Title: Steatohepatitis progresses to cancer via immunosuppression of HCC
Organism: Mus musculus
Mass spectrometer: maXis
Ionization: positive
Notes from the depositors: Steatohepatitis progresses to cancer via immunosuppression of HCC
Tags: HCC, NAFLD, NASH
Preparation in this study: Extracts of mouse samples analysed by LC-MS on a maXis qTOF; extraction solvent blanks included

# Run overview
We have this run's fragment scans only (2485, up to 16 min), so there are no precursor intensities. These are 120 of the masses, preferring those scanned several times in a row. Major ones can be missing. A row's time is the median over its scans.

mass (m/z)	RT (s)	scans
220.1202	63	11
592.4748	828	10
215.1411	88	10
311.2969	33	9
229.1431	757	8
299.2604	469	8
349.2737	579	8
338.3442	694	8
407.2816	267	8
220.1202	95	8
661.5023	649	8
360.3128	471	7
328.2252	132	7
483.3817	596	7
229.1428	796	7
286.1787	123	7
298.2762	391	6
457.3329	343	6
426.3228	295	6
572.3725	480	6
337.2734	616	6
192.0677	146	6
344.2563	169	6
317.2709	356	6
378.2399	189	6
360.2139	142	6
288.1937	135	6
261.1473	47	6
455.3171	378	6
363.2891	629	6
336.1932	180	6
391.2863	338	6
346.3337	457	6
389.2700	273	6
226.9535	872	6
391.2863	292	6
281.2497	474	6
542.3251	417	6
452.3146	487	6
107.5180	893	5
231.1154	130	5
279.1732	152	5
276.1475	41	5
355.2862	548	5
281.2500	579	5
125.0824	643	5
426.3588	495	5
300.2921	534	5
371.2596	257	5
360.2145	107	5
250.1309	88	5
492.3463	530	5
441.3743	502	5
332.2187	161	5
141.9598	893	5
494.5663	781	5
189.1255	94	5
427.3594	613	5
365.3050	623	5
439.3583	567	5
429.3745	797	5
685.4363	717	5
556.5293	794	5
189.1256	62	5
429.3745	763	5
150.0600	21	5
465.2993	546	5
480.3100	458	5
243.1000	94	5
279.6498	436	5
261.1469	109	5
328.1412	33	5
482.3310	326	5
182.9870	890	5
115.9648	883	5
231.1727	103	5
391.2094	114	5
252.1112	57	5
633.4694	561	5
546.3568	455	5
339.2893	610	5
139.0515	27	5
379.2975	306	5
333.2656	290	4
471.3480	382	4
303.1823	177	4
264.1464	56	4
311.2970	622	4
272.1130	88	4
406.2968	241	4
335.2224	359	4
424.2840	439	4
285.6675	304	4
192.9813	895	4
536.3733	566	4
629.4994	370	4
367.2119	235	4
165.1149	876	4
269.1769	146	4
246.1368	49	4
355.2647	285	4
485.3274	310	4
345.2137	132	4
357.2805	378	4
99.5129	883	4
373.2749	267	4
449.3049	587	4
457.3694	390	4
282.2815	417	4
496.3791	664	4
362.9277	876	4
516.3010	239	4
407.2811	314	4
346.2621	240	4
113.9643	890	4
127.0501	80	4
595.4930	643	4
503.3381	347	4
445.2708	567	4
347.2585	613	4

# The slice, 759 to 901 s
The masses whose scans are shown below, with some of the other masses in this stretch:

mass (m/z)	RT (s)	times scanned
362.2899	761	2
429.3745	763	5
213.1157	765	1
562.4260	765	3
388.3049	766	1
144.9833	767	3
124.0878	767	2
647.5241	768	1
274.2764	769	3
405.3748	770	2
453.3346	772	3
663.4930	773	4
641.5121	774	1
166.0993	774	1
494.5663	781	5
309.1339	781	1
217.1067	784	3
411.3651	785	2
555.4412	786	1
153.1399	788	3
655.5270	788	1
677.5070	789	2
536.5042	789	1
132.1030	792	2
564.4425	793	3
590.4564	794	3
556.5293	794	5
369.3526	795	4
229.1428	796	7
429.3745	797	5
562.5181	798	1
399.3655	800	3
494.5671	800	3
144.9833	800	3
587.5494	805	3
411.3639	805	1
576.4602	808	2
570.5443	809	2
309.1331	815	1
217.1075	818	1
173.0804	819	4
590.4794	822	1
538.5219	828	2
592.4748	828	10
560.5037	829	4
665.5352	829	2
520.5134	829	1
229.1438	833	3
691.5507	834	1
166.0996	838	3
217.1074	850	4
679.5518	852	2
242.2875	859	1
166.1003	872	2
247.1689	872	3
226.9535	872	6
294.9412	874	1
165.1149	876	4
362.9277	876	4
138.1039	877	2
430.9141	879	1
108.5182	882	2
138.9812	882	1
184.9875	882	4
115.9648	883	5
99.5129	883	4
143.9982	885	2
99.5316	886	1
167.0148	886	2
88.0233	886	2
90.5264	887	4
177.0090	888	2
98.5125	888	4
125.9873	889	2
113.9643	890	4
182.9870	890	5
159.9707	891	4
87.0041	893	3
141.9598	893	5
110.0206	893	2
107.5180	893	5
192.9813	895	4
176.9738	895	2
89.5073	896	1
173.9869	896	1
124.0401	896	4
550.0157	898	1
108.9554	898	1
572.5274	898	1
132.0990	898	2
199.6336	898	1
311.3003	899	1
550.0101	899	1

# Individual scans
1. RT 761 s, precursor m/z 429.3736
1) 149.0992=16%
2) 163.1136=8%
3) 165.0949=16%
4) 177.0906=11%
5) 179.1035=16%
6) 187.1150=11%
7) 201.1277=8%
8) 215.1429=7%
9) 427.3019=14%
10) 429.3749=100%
Best ion formula, uncertain: C29H49O2+.

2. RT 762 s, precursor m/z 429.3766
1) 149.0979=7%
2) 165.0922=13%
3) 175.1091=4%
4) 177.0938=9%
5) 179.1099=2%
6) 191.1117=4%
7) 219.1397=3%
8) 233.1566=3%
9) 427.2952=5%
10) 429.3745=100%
Ion formula C29H49O2+; adduct and structure open. This scan alone may not settle the call.

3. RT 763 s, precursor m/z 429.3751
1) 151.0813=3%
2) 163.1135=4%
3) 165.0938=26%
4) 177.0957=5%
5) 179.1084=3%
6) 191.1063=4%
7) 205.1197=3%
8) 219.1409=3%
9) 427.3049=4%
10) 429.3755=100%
Best ion formula, uncertain: C29H49O2+.

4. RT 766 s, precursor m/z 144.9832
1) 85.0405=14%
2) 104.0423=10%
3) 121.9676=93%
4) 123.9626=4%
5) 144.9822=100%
Reads as inorganic or metal-containing ion.

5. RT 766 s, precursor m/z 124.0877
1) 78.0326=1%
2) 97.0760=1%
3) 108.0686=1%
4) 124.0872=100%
Ion C6H10N3+, likely [M+H]+ of C6H9N3; structure open.
Structure candidates for C6H9N3 [M+H]+, most likely first: 14% 4-(aminomethyl)pyridin-2-amine, NCc1ccnc(N)c1; 86% something else
Peak assignments: 124.0872 C6H10N3+ (precursor); 108.0686 C6H8N2+•; 97.0760 C5H9N2+ loss of HCN

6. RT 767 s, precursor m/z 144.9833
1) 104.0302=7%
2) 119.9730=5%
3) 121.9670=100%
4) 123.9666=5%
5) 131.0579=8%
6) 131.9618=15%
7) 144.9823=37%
Reads as inorganic or metal-containing ion.

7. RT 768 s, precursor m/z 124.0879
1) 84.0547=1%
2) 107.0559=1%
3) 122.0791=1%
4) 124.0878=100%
Ion C6H10N3+, likely [M+H]+ of C6H9N3; structure open.

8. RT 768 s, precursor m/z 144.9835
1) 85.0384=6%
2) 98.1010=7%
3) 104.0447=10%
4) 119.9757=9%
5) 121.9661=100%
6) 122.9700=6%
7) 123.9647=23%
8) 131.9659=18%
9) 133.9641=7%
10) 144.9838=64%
Reads as inorganic or metal-containing ion.

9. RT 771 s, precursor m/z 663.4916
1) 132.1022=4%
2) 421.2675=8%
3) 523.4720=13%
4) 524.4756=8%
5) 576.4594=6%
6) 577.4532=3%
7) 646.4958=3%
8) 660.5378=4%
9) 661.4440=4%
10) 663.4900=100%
Best ion formula, uncertain: C36H68N2NaO7+. This ion alone may not settle the call.

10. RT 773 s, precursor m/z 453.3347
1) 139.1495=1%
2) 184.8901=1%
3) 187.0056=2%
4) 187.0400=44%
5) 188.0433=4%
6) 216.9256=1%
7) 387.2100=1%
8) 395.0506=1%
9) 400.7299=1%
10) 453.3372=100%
Best ion formula, uncertain: C30H45O3+. This scan alone may not settle the call.
Peak assignments: 453.3372 C30H45O3+ (precursor); 187.0400 C11H7O3+

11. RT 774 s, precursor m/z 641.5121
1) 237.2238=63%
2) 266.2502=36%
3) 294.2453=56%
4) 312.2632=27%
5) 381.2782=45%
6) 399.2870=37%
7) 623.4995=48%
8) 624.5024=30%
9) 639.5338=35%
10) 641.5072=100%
Neutral losses: H2O to 623.4995.

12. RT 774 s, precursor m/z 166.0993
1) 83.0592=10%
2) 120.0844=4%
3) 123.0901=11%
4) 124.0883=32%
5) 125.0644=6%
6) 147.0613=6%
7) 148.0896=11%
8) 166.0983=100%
Neutral losses: H2O to 148.0896, C2H2O to 124.0883.

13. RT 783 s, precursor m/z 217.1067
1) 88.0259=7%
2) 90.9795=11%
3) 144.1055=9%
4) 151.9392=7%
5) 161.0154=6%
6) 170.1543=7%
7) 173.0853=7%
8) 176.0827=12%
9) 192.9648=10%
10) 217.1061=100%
Reads as inorganic or metal-containing ion. This scan alone may not settle the call.

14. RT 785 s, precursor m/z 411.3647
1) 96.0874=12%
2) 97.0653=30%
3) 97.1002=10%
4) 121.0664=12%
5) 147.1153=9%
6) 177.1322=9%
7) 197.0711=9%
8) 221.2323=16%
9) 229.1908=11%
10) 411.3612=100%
Best ion formula, uncertain: C29H47O+. This scan alone may not settle the call.

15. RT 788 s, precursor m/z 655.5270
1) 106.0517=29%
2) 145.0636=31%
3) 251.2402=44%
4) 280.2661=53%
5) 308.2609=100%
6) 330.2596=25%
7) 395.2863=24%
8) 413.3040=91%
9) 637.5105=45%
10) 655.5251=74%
Ion formula C37H71N2O7+; adduct and structure open. This scan alone may not settle the call.

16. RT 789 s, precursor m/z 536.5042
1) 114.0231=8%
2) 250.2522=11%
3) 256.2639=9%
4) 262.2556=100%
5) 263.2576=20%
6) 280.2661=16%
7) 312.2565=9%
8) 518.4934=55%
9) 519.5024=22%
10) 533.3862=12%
Ion formula C34H66NO3+; adduct and structure open. This scan alone may not settle the call. Some main peaks are unassigned, so the spectrum may be mixed.

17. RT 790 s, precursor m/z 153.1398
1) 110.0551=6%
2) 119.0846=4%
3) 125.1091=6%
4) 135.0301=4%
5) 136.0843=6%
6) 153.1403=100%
Best ion formula, uncertain: C9H17N2+. This scan alone may not settle the call.

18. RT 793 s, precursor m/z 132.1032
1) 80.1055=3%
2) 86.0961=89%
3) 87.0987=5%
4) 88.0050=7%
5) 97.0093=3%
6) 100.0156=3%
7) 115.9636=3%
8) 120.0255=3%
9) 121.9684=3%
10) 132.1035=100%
Ion C6H14NO2+, likely [M+H]+ of C6H13NO2; structure open. This scan alone may not settle the call.
Structure candidates for C6H13NO2 [M+H]+, most likely first: 38% Leucine, CC(C)CC(N)C(=O)O; 5% Isoleucine, CCC(C)C(N)C(=O)O; 57% something else
Peak assignments: 132.1035 C6H14NO2+ (precursor); 86.0961 C5H12N+ loss of CH2O2

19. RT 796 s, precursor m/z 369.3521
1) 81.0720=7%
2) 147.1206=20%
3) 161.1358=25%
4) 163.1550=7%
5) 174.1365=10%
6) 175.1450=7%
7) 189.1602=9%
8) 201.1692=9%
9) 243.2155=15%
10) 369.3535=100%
Best ion formula, uncertain: C27H45+.

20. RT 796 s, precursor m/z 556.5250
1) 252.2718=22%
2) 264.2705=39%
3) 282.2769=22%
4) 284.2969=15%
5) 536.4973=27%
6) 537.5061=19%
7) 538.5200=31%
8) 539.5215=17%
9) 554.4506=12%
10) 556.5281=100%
No annotation.

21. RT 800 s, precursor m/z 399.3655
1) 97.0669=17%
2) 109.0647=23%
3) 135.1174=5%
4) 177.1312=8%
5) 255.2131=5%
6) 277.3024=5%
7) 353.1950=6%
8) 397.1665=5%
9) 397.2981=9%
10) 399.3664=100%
Small ions: 135.1174 C10H15+.

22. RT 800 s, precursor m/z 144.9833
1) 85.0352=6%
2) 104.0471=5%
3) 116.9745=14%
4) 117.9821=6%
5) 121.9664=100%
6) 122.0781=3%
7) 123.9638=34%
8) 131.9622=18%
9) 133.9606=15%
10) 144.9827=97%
Reads as inorganic or metal-containing ion.

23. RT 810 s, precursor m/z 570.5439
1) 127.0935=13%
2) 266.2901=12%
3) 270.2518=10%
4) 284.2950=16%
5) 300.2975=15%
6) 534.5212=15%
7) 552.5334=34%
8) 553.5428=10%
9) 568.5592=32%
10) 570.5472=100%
Ion formula C35H72NO4+; adduct and structure open. This scan alone may not settle the call.

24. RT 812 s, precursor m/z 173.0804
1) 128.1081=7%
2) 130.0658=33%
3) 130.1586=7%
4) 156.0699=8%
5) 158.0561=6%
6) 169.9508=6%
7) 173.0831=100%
No confident match or formula.

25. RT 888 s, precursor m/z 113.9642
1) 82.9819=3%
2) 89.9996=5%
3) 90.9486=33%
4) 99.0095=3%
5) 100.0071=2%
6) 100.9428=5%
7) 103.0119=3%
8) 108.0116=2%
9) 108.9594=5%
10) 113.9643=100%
Reads as inorganic or metal-containing ion.

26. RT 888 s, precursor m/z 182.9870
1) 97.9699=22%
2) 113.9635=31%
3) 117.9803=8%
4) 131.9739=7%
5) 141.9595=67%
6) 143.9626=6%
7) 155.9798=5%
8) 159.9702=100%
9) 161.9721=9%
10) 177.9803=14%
Reads as inorganic or metal-containing ion.

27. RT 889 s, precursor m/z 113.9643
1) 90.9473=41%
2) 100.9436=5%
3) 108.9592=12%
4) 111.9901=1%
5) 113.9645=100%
Likely iron adduct ion: FeC2H4NO+.

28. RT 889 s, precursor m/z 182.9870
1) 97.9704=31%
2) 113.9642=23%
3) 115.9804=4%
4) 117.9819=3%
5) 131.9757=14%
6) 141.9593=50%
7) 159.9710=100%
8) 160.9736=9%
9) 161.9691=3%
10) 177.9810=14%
Reads as inorganic or metal-containing ion.

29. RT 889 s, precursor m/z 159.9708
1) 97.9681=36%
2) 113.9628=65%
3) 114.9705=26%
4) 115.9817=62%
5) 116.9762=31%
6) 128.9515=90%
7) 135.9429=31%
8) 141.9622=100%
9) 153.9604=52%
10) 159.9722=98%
Reads as inorganic or metal-containing ion.

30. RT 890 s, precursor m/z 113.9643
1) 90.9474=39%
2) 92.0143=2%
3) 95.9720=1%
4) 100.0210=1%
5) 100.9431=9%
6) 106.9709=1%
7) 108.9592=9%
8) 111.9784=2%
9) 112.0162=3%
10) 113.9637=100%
Reads as inorganic or metal-containing ion.

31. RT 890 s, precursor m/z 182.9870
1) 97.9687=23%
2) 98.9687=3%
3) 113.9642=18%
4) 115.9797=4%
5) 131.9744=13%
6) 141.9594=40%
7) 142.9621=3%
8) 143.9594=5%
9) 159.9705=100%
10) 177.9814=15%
Reads as inorganic or metal-containing ion.

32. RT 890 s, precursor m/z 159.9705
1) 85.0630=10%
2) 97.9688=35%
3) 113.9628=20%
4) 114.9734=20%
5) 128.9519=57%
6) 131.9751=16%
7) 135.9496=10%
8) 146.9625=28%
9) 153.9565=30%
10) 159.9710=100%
Reads as inorganic or metal-containing ion.

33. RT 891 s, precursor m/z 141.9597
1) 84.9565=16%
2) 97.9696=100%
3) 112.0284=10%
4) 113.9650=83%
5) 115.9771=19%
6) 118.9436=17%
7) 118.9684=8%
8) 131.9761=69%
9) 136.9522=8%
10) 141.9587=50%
Reads as inorganic or metal-containing ion.

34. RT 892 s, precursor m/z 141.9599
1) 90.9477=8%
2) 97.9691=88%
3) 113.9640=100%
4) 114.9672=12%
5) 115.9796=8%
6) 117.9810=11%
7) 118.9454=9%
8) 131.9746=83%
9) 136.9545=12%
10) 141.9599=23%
Reads as inorganic or metal-containing ion.

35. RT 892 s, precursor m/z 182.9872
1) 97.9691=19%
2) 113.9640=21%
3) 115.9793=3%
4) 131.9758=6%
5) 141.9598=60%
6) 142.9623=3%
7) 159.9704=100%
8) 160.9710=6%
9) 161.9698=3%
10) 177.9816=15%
Reads as inorganic or metal-containing ion.

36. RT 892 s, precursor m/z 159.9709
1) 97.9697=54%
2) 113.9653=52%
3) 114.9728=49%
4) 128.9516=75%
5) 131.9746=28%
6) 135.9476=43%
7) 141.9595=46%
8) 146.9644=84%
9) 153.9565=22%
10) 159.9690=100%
Reads as inorganic or metal-containing ion.

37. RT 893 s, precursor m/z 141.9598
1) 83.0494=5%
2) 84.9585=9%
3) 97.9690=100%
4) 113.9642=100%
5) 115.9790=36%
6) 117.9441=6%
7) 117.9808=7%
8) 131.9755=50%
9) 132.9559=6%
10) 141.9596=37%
Reads as inorganic or metal-containing ion.

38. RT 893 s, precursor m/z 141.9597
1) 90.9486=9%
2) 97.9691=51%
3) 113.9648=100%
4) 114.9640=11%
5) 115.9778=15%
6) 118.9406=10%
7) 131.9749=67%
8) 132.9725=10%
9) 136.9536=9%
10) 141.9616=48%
Reads as inorganic or metal-containing ion.

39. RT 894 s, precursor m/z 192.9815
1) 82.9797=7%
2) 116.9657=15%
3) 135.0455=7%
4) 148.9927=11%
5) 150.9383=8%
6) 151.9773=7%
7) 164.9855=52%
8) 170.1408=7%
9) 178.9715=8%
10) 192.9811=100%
Reads as inorganic or metal-containing ion.

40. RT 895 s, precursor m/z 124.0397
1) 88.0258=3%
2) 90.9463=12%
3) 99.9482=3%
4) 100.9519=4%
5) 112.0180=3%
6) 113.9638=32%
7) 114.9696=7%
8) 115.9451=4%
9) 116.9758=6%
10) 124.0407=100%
Reads as inorganic or metal-containing ion.

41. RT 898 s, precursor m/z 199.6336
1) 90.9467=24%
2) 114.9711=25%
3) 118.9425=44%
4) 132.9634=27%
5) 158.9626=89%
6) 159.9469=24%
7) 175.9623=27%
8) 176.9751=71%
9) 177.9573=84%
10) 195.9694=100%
Reads as inorganic or metal-containing ion.

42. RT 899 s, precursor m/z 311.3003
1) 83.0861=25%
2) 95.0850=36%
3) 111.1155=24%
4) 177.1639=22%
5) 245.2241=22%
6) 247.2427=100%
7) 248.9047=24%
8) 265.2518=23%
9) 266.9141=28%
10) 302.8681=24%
Small ions: 95.0850 C7H11+, 83.0861 C6H11+.

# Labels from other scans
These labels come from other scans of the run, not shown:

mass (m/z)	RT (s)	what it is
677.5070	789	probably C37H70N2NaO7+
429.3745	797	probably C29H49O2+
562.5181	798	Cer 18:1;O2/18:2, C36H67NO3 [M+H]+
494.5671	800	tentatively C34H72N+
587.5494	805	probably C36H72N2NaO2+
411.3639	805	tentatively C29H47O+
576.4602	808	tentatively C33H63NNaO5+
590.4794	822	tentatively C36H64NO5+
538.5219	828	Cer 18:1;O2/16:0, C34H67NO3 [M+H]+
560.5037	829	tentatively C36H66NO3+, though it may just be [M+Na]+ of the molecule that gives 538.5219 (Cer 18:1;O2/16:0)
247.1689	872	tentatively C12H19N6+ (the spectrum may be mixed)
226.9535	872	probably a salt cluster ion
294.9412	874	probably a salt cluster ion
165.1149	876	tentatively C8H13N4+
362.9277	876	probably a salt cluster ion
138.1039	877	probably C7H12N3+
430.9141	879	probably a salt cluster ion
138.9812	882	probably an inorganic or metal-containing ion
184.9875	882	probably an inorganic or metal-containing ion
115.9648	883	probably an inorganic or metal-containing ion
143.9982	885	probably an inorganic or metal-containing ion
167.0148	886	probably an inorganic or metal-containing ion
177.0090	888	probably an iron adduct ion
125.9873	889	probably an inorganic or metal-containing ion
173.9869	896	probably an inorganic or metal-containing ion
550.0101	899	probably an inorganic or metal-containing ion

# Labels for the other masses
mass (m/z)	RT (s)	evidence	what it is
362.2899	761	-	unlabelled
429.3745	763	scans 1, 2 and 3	tentatively C29H49O2+
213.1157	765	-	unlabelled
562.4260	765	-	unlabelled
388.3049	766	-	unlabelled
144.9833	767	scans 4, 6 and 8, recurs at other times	probably an inorganic or metal-containing ion (perhaps background, or a peak's tail)
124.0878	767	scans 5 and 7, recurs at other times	probably C6H9N3 [M+H]+ (perhaps background, or a peak's tail)
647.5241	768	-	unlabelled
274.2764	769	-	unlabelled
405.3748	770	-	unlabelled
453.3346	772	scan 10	tentatively C30H45O3+
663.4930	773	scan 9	tentatively C36H68N2NaO7+
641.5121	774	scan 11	unlabelled
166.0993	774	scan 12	unlabelled
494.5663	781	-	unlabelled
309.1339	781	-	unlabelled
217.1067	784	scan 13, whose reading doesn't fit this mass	unlabelled
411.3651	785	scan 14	tentatively C29H47O+
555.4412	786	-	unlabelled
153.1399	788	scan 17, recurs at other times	tentatively C9H17N2+ (perhaps background, or a peak's tail)
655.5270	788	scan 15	probably C37H71N2O7+
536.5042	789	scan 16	probably C34H66NO3+ (the spectrum may be mixed)
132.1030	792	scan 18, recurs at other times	probably C6H13NO2 [M+H]+ (perhaps background, or a peak's tail)
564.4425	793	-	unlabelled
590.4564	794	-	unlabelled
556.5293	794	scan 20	unlabelled
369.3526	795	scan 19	tentatively C27H45+
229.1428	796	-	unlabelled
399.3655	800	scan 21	unlabelled
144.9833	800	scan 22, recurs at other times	probably an inorganic or metal-containing ion (perhaps background, or a peak's tail)
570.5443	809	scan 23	probably C35H72NO4+
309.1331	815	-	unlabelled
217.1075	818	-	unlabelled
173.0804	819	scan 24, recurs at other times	unlabelled (perhaps background, or a peak's tail)
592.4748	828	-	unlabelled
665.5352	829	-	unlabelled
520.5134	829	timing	probably [M+H-H2O]+ of the molecule that gives 538.5219 (Cer 18:1;O2/16:0)
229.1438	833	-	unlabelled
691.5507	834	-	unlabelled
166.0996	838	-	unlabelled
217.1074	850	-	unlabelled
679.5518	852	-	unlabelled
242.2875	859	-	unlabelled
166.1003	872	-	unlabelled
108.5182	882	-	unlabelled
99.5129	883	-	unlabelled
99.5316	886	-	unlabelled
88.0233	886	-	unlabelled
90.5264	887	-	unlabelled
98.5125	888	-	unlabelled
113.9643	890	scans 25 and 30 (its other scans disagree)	probably an inorganic or metal-containing ion
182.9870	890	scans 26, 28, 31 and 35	probably an inorganic or metal-containing ion
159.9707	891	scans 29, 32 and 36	probably an inorganic or metal-containing ion
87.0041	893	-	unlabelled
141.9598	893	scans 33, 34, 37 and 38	probably an inorganic or metal-containing ion
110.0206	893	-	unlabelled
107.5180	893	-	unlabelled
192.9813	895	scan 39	probably an inorganic or metal-containing ion
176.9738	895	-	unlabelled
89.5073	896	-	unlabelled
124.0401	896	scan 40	probably an inorganic or metal-containing ion
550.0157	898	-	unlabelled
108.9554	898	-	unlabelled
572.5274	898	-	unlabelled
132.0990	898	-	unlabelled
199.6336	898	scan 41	probably an inorganic or metal-containing ion
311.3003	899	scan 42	unlabelled

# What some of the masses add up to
- At 828 s, 2 masses probably come from one molecule, Cer 18:1;O2/16:0 (C34H67NO3): 538.5219 [M+H]+ and 520.5134 [M+H-H2O]+.